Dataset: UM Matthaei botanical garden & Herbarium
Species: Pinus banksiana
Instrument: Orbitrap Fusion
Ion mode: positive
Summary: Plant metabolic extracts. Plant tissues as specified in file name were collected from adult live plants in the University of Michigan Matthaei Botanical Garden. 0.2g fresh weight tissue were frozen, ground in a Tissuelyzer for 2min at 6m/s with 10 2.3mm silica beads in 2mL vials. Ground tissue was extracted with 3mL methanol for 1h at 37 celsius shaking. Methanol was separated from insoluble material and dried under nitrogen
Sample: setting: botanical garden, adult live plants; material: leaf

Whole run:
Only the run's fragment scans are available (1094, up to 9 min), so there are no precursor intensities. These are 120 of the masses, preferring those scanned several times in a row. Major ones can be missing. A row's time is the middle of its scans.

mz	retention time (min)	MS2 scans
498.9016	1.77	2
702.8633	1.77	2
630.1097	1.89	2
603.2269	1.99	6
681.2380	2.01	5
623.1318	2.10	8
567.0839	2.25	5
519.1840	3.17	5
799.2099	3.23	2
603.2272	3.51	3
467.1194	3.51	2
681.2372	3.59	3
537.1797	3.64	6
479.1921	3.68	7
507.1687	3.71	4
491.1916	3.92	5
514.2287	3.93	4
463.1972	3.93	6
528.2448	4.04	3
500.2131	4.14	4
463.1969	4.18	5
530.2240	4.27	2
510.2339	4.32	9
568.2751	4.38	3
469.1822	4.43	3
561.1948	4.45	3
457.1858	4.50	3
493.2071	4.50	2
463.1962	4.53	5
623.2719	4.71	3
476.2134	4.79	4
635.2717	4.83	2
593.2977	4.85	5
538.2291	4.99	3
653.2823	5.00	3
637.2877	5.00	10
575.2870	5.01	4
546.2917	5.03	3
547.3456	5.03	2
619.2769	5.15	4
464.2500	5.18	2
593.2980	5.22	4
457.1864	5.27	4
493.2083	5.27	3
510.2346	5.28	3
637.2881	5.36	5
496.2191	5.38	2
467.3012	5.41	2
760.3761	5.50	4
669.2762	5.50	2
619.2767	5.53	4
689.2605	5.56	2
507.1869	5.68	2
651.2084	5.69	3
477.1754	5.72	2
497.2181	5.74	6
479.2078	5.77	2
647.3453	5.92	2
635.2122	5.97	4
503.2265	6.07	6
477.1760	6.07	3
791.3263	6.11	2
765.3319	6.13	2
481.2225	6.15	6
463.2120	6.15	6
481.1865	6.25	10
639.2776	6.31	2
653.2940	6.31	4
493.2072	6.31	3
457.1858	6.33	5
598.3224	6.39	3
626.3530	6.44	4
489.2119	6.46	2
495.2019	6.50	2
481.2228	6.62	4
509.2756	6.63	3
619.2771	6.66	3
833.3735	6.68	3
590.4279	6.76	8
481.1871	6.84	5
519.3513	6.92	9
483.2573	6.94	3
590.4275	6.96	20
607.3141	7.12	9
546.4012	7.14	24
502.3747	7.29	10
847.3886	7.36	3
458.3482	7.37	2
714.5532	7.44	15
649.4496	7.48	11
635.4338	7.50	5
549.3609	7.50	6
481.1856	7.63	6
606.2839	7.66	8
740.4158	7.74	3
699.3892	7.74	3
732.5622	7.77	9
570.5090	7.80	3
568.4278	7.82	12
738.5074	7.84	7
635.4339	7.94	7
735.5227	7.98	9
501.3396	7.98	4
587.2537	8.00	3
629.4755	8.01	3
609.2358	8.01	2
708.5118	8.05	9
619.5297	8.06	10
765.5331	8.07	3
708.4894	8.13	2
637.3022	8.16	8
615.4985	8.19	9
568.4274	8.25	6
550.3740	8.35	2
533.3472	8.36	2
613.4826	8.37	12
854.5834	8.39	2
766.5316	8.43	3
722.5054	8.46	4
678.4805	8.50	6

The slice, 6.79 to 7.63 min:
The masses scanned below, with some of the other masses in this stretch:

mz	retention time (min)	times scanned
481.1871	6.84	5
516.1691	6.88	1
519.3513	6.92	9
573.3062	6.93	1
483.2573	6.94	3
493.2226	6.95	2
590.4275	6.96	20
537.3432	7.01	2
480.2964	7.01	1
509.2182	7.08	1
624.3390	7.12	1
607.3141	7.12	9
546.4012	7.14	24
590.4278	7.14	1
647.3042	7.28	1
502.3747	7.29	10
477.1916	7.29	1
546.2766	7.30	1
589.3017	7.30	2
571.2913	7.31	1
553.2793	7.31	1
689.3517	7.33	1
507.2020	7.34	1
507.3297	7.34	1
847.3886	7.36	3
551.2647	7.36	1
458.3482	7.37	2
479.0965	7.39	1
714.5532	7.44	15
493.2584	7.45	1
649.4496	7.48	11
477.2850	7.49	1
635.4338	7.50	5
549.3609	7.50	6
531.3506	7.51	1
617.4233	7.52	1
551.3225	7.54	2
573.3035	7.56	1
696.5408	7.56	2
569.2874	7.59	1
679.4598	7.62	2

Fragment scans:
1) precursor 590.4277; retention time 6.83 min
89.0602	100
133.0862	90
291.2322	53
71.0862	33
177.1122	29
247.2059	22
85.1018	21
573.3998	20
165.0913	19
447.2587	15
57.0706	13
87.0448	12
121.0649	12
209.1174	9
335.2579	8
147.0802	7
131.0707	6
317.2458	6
Losses from the precursor: NH3 to 573.3998. Tentatively CCCCCCCCCc1ccc(OCCOCCOCCOCCOCCOCCOCCOCCO)cc1 or a related isomer (C31H56O9, [M+NH4]+). Class: Phenol ethers.
Chance of each structure for C31H56O9 [M+NH4]+: CCCCCCCCCc1ccc(OCCOCCOCCOCCOCCOCCOCCOCCO)cc1, p=0.42; CCCCCCC(C)(C)c1ccc(OCCOCCOCCOCCOCCOCCOCCOCCO)cc1, p=0.07; CCC(C)CCC(CC)c1ccc(OCCOCCOCCOCCOCCOCCOCCOCCO)cc1, p=0.03; other, p=0.48

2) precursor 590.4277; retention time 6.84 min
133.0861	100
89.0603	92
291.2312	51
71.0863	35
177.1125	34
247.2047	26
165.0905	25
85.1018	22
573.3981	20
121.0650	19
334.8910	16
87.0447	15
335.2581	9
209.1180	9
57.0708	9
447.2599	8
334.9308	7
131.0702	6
Tentatively CCCCCCCCCc1ccc(OCCOCCOCCOCCOCCOCCOCCOCCO)cc1 or a related isomer (C31H56O9, [M+NH4]+). Class: Phenol ethers.
Chance of each structure for C31H56O9 [M+NH4]+: CCCCCCCCCc1ccc(OCCOCCOCCOCCOCCOCCOCCOCCO)cc1, p=0.42; CCCCCCC(C)(C)c1ccc(OCCOCCOCCOCCOCCOCCOCCOCCO)cc1, p=0.07; CCC(C)CCC(CC)c1ccc(OCCOCCOCCOCCOCCOCCOCCOCCO)cc1, p=0.03; other, p=0.48

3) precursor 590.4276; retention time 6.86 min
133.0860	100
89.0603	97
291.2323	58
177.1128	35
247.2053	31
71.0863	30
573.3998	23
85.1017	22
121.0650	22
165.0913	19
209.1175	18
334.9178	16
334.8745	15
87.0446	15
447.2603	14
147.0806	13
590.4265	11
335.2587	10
Losses from the precursor: NH3 to 573.3998. Tentatively CCCCCCCCCc1ccc(OCCOCCOCCOCCOCCOCCOCCOCCO)cc1 or a related isomer (C31H56O9, [M+NH4]+). Class: Phenol ethers.
Chance of each structure for C31H56O9 [M+NH4]+: CCCCCCCCCc1ccc(OCCOCCOCCOCCOCCOCCOCCOCCO)cc1, p=0.30; CCCCCCC(C)(C)c1ccc(OCCOCCOCCOCCOCCOCCOCCOCCO)cc1, p=0.20; other, p=0.50

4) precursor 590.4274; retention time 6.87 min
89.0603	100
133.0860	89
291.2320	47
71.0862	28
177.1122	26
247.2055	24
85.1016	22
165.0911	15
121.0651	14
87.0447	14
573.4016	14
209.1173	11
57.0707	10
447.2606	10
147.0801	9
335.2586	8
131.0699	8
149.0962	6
Losses from the precursor: NH3 to 573.4016. Tentatively CCCCCCCCCc1ccc(OCCOCCOCCOCCOCCOCCOCCOCCO)cc1 or a related isomer (C31H56O9, [M+NH4]+). Class: Phenol ethers.
Chance of each structure for C31H56O9 [M+NH4]+: CCCCCCCCCc1ccc(OCCOCCOCCOCCOCCOCCOCCOCCO)cc1, p=0.30; CCCCCCC(C)(C)c1ccc(OCCOCCOCCOCCOCCOCCOCCOCCO)cc1, p=0.20; other, p=0.50

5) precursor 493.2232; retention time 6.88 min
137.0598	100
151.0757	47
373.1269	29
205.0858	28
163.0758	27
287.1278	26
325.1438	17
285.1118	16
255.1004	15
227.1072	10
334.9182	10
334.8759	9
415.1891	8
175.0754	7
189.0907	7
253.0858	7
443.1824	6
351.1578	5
Ion formula probably C29H33O7+.

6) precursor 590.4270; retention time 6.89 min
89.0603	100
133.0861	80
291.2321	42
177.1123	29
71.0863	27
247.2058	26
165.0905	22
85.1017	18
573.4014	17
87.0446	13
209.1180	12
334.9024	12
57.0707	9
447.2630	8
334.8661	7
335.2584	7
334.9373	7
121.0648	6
Losses from the precursor: NH3 to 573.4014. Tentatively CCCCCCCCCc1ccc(OCCOCCOCCOCCOCCOCCOCCOCCO)cc1 or a related isomer (C31H56O9, [M+NH4]+). Class: Phenol ethers.
Chance of each structure for C31H56O9 [M+NH4]+: CCCCCCCCCc1ccc(OCCOCCOCCOCCOCCOCCOCCOCCO)cc1, p=0.30; CCCCCCC(C)(C)c1ccc(OCCOCCOCCOCCOCCOCCOCCOCCO)cc1, p=0.20; other, p=0.50

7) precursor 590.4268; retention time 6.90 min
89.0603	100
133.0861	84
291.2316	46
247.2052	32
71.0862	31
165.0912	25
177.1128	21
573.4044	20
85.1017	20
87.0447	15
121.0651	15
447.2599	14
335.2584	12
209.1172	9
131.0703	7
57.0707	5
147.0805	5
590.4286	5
Tentatively CCCCCCCCCc1ccc(OCCOCCOCCOCCOCCOCCOCCOCCO)cc1 or a related isomer (C31H56O9, [M+NH4]+). Class: Phenol ethers.
Chance of each structure for C31H56O9 [M+NH4]+: CCCCCCCCCc1ccc(OCCOCCOCCOCCOCCOCCOCCOCCO)cc1, p=0.42; CCCCCCC(C)(C)c1ccc(OCCOCCOCCOCCOCCOCCOCCOCCO)cc1, p=0.07; CCC(C)CCC(CC)c1ccc(OCCOCCOCCOCCOCCOCCOCCOCCO)cc1, p=0.03; other, p=0.48

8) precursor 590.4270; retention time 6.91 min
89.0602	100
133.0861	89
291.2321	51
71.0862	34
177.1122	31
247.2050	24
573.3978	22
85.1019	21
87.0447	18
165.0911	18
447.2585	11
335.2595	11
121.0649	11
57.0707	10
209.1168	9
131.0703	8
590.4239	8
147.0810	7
Tentatively CCCCCCCCCc1ccc(OCCOCCOCCOCCOCCOCCOCCOCCO)cc1 or a related isomer (C31H56O9, [M+NH4]+). Class: Phenol ethers.
Chance of each structure for C31H56O9 [M+NH4]+: CCCCCCCCCc1ccc(OCCOCCOCCOCCOCCOCCOCCOCCO)cc1, p=0.30; CCCCCCC(C)(C)c1ccc(OCCOCCOCCOCCOCCOCCOCCOCCO)cc1, p=0.20; other, p=0.50

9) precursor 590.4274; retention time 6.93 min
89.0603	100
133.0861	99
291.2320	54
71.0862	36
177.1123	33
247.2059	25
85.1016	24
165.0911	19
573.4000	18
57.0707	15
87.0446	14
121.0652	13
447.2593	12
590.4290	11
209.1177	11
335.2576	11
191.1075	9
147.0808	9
Losses from the precursor: NH3 to 573.4000. Tentatively CCCCCCCCCc1ccc(OCCOCCOCCOCCOCCOCCOCCOCCO)cc1 or a related isomer (C31H56O9, [M+NH4]+). Class: Phenol ethers.
Chance of each structure for C31H56O9 [M+NH4]+: CCCCCCCCCc1ccc(OCCOCCOCCOCCOCCOCCOCCOCCO)cc1, p=0.42; CCCCCCC(C)(C)c1ccc(OCCOCCOCCOCCOCCOCCOCCOCCO)cc1, p=0.07; CCC(C)CCC(CC)c1ccc(OCCOCCOCCOCCOCCOCCOCCOCCO)cc1, p=0.03; other, p=0.48

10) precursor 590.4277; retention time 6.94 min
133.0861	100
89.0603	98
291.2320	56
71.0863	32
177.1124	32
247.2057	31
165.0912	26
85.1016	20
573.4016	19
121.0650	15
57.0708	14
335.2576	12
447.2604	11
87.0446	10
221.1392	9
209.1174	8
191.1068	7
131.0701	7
Losses from the precursor: NH3 to 573.4016. Tentatively CCCCCCCCCc1ccc(OCCOCCOCCOCCOCCOCCOCCOCCO)cc1 or a related isomer (C31H56O9, [M+NH4]+). Class: Phenol ethers.
Chance of each structure for C31H56O9 [M+NH4]+: CCCCCCCCCc1ccc(OCCOCCOCCOCCOCCOCCOCCOCCO)cc1, p=0.42; CCCCCCC(C)(C)c1ccc(OCCOCCOCCOCCOCCOCCOCCOCCO)cc1, p=0.07; CCC(C)CCC(CC)c1ccc(OCCOCCOCCOCCOCCOCCOCCOCCO)cc1, p=0.03; other, p=0.48

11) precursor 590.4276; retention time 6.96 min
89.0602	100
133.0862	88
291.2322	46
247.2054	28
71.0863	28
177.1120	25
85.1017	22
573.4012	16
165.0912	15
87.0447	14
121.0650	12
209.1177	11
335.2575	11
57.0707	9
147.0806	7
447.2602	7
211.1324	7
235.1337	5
Losses from the precursor: NH3 to 573.4012. Tentatively CCCCCCCCCc1ccc(OCCOCCOCCOCCOCCOCCOCCOCCO)cc1 or a related isomer (C31H56O9, [M+NH4]+). Class: Phenol ethers.
Chance of each structure for C31H56O9 [M+NH4]+: CCCCCCCCCc1ccc(OCCOCCOCCOCCOCCOCCOCCOCCO)cc1, p=0.30; CCCCCCC(C)(C)c1ccc(OCCOCCOCCOCCOCCOCCOCCOCCO)cc1, p=0.20; other, p=0.50

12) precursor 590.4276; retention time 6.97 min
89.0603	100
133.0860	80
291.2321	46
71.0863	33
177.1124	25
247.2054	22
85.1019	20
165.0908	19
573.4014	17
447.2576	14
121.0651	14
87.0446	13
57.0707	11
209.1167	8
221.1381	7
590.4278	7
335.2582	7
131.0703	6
Losses from the precursor: NH3 to 573.4014. Tentatively CCCCCCCCCc1ccc(OCCOCCOCCOCCOCCOCCOCCOCCO)cc1 or a related isomer (C31H56O9, [M+NH4]+). Class: Phenol ethers.
Chance of each structure for C31H56O9 [M+NH4]+: CCCCCCCCCc1ccc(OCCOCCOCCOCCOCCOCCOCCOCCO)cc1, p=0.42; CCCCCCC(C)(C)c1ccc(OCCOCCOCCOCCOCCOCCOCCOCCO)cc1, p=0.07; CCC(C)CCC(CC)c1ccc(OCCOCCOCCOCCOCCOCCOCCOCCO)cc1, p=0.03; other, p=0.48

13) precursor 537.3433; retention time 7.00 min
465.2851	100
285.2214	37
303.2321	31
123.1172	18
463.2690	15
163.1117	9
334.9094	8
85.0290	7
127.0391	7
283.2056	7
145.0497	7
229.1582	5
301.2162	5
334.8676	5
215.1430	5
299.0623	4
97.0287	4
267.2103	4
Ion formula probably C30H49O8+.

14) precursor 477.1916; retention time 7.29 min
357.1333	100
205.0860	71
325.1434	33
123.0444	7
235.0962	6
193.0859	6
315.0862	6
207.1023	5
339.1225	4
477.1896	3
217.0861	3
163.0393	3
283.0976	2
By mass alone: 123.0444 C7H7O2+. Candidate ion formulas, none certain: C28H29O7+ 0.70. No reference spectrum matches.

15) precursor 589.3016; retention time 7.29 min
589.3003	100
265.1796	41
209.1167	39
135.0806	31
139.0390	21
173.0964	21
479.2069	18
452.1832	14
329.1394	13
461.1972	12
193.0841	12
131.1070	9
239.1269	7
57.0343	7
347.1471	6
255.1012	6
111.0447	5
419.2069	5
By mass alone: 135.0806 C9H11O+, 131.1070 C7H15O2+, 111.0447 C6H7O2+, 57.0343 C3H5O+. No formula scored well. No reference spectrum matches.

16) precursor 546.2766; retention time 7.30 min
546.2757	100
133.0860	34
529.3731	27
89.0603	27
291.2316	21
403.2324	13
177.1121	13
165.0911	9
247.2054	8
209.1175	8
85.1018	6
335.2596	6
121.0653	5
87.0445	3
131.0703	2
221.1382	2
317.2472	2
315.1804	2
By mass alone: 133.0860 C6H13O3+, 121.0653 C8H9O+, 89.0603 C4H9O2+, 87.0445 C4H7O2+, 85.1018 C6H13+. No formula scored well. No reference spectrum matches.

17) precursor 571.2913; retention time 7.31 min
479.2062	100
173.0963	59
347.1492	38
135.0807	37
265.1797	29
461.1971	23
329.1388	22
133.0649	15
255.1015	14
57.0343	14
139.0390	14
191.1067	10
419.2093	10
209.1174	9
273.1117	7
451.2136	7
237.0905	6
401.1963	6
By mass alone: 139.0390 C7H7O3+, 135.0807 C9H11O+, 57.0343 C3H5O+. No formula scored well. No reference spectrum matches.

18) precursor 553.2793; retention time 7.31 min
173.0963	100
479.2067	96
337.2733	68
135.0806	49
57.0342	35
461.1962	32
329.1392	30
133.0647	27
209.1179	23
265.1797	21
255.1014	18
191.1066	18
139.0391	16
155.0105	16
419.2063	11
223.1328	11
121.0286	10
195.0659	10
By mass alone: 139.0391 C7H7O3+, 135.0806 C9H11O+, 57.0342 C3H5O+. Candidate ion formulas, none certain: C32H41O8+ 0.74. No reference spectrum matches.

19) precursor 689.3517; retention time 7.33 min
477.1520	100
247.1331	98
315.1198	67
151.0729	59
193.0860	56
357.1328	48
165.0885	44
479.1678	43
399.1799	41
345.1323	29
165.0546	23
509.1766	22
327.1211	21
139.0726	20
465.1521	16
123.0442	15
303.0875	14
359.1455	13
By mass alone: 123.0442 C7H7O2+. No formula scored well. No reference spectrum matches.

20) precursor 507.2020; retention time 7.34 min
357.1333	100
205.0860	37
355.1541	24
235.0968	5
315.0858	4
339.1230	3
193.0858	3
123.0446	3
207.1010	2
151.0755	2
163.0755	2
Likely Piperaduncin B, COC(=O)c1ccc(O)c(C2c3c(OC)cc(O)c(C(=O)CCc4ccccc4)c3OC2C(C)(C)O)c1 (C29H30O8, [M+H]+).
Chance of each structure for C29H30O8 [M+H]+: Piperaduncin B, COC(=O)c1ccc(O)c(C2c3c(OC)cc(O)c(C(=O)CCc4ccccc4)c3OC2C(C)(C)O)c1, p=0.70; other, p=0.30

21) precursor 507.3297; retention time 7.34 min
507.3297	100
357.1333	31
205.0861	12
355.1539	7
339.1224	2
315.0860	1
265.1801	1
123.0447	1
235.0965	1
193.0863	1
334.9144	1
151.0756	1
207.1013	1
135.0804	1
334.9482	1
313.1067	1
Ion formula C27H48NaO7+; adduct and structure open. This ion alone may not settle the call.

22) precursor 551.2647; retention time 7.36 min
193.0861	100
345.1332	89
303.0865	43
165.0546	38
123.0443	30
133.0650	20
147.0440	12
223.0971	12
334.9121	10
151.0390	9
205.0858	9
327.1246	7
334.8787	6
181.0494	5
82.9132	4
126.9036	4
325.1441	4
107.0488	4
By mass alone: 123.0443 C7H7O2+. Candidate ion formulas, none certain: C32H39O8+ 0.60. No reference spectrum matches.

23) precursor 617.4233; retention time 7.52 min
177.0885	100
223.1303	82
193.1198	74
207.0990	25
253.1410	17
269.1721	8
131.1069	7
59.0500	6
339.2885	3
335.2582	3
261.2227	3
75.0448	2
By mass alone: 131.1069 C7H15O2+, 59.0500 C3H7O+. No formula scored well. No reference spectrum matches.

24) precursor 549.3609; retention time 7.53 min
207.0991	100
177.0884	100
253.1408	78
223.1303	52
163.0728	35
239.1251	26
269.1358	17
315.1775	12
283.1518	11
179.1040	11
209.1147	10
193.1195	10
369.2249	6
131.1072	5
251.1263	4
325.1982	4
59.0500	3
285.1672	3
Candidate ion formulas, none certain: C26H54NaO10+ 0.13. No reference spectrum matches.

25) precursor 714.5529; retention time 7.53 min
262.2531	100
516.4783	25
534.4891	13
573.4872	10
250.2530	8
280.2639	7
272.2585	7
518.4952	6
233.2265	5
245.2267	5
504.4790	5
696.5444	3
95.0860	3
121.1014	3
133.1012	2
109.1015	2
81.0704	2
Losses from the precursor: C6H12O6 to 534.4891. Tentatively the lipid HexCer 34:2;O3 (C40H75NO9, [M+H]+).

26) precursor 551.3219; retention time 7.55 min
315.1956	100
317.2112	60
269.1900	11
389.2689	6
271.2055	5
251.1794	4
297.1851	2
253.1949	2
Ion formula probably C30H47O9+. This ion alone may not settle the call.

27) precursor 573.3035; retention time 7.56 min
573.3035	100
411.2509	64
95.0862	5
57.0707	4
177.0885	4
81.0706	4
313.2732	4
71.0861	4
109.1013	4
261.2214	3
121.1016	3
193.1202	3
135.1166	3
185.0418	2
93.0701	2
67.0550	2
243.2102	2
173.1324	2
Losses from the precursor: C6H10O5 to 411.2509. Ion formula probably C30H46NaO9+.

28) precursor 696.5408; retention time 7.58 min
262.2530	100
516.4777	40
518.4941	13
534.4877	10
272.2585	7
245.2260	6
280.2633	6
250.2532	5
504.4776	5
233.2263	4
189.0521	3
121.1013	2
Likely formula C40H73NO8 ([M+H]+, ion C40H74NO8+). Class: Sphingolipids.

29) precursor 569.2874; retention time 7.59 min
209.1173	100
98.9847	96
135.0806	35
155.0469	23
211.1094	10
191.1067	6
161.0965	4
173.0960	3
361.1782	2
By mass alone: 135.0806 C9H11O+. Candidate ion formulas, none certain: C29H46O9P+ 0.47; C34H42NaO6+ 0.08. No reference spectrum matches.

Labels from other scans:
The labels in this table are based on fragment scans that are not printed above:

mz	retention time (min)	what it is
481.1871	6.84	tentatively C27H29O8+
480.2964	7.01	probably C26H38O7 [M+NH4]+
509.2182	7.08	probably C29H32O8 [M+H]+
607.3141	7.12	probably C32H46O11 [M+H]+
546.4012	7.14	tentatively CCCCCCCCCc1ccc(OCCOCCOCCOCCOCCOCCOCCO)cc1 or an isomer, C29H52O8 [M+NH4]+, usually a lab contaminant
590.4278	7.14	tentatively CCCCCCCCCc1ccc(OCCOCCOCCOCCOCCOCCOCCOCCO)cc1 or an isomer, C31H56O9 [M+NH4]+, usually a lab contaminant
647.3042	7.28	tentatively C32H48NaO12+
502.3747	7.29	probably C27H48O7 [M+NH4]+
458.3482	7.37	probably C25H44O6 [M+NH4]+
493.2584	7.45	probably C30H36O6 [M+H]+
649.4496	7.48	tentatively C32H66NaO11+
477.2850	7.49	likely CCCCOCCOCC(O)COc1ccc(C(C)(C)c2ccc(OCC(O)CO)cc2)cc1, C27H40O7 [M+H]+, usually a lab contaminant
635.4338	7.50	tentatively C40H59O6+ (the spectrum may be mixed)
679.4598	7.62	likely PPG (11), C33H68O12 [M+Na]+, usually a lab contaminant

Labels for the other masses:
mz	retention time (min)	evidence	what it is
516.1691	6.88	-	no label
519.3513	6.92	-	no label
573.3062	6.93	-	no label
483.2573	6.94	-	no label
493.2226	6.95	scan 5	tentatively C29H33O7+
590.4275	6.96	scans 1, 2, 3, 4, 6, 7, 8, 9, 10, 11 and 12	tentatively CCCCCCCCCc1ccc(OCCOCCOCCOCCOCCOCCOCCOCCO)cc1 or an isomer, C31H56O9 [M+NH4]+, usually a lab contaminant
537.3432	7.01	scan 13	tentatively C30H49O8+
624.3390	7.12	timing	probably [M+NH4]+ of the molecule that gives 607.3141 (C32H46O11)
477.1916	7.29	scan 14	no label
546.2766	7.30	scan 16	no label
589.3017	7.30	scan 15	no label
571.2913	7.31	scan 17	no label
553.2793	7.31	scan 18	no label
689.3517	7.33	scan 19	no label
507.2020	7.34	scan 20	likely Piperaduncin B, C29H30O8 [M+H]+
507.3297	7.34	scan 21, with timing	probably [M+Na]+ of the molecule that gives 502.3747 (C27H48O7)
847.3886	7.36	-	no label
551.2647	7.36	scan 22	no label
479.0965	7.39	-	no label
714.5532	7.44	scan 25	tentatively HexCer 34:2;O3, C40H75NO9 [M+H]+
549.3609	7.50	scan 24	no label
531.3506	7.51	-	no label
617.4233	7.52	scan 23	no label
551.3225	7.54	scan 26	tentatively C30H47O9+
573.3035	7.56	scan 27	tentatively C30H46NaO9+
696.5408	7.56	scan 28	probably C40H73NO8 [M+H]+
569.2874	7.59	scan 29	no label

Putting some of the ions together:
- At 7.12 min, 2 masses probably come from one molecule, C32H46O11: 607.3141 [M+H]+ and 624.3390 [M+NH4]+.
- At 7.29 min, 2 masses probably come from one molecule, C27H48O7: 502.3747 [M+NH4]+ and 507.3297 [M+Na]+.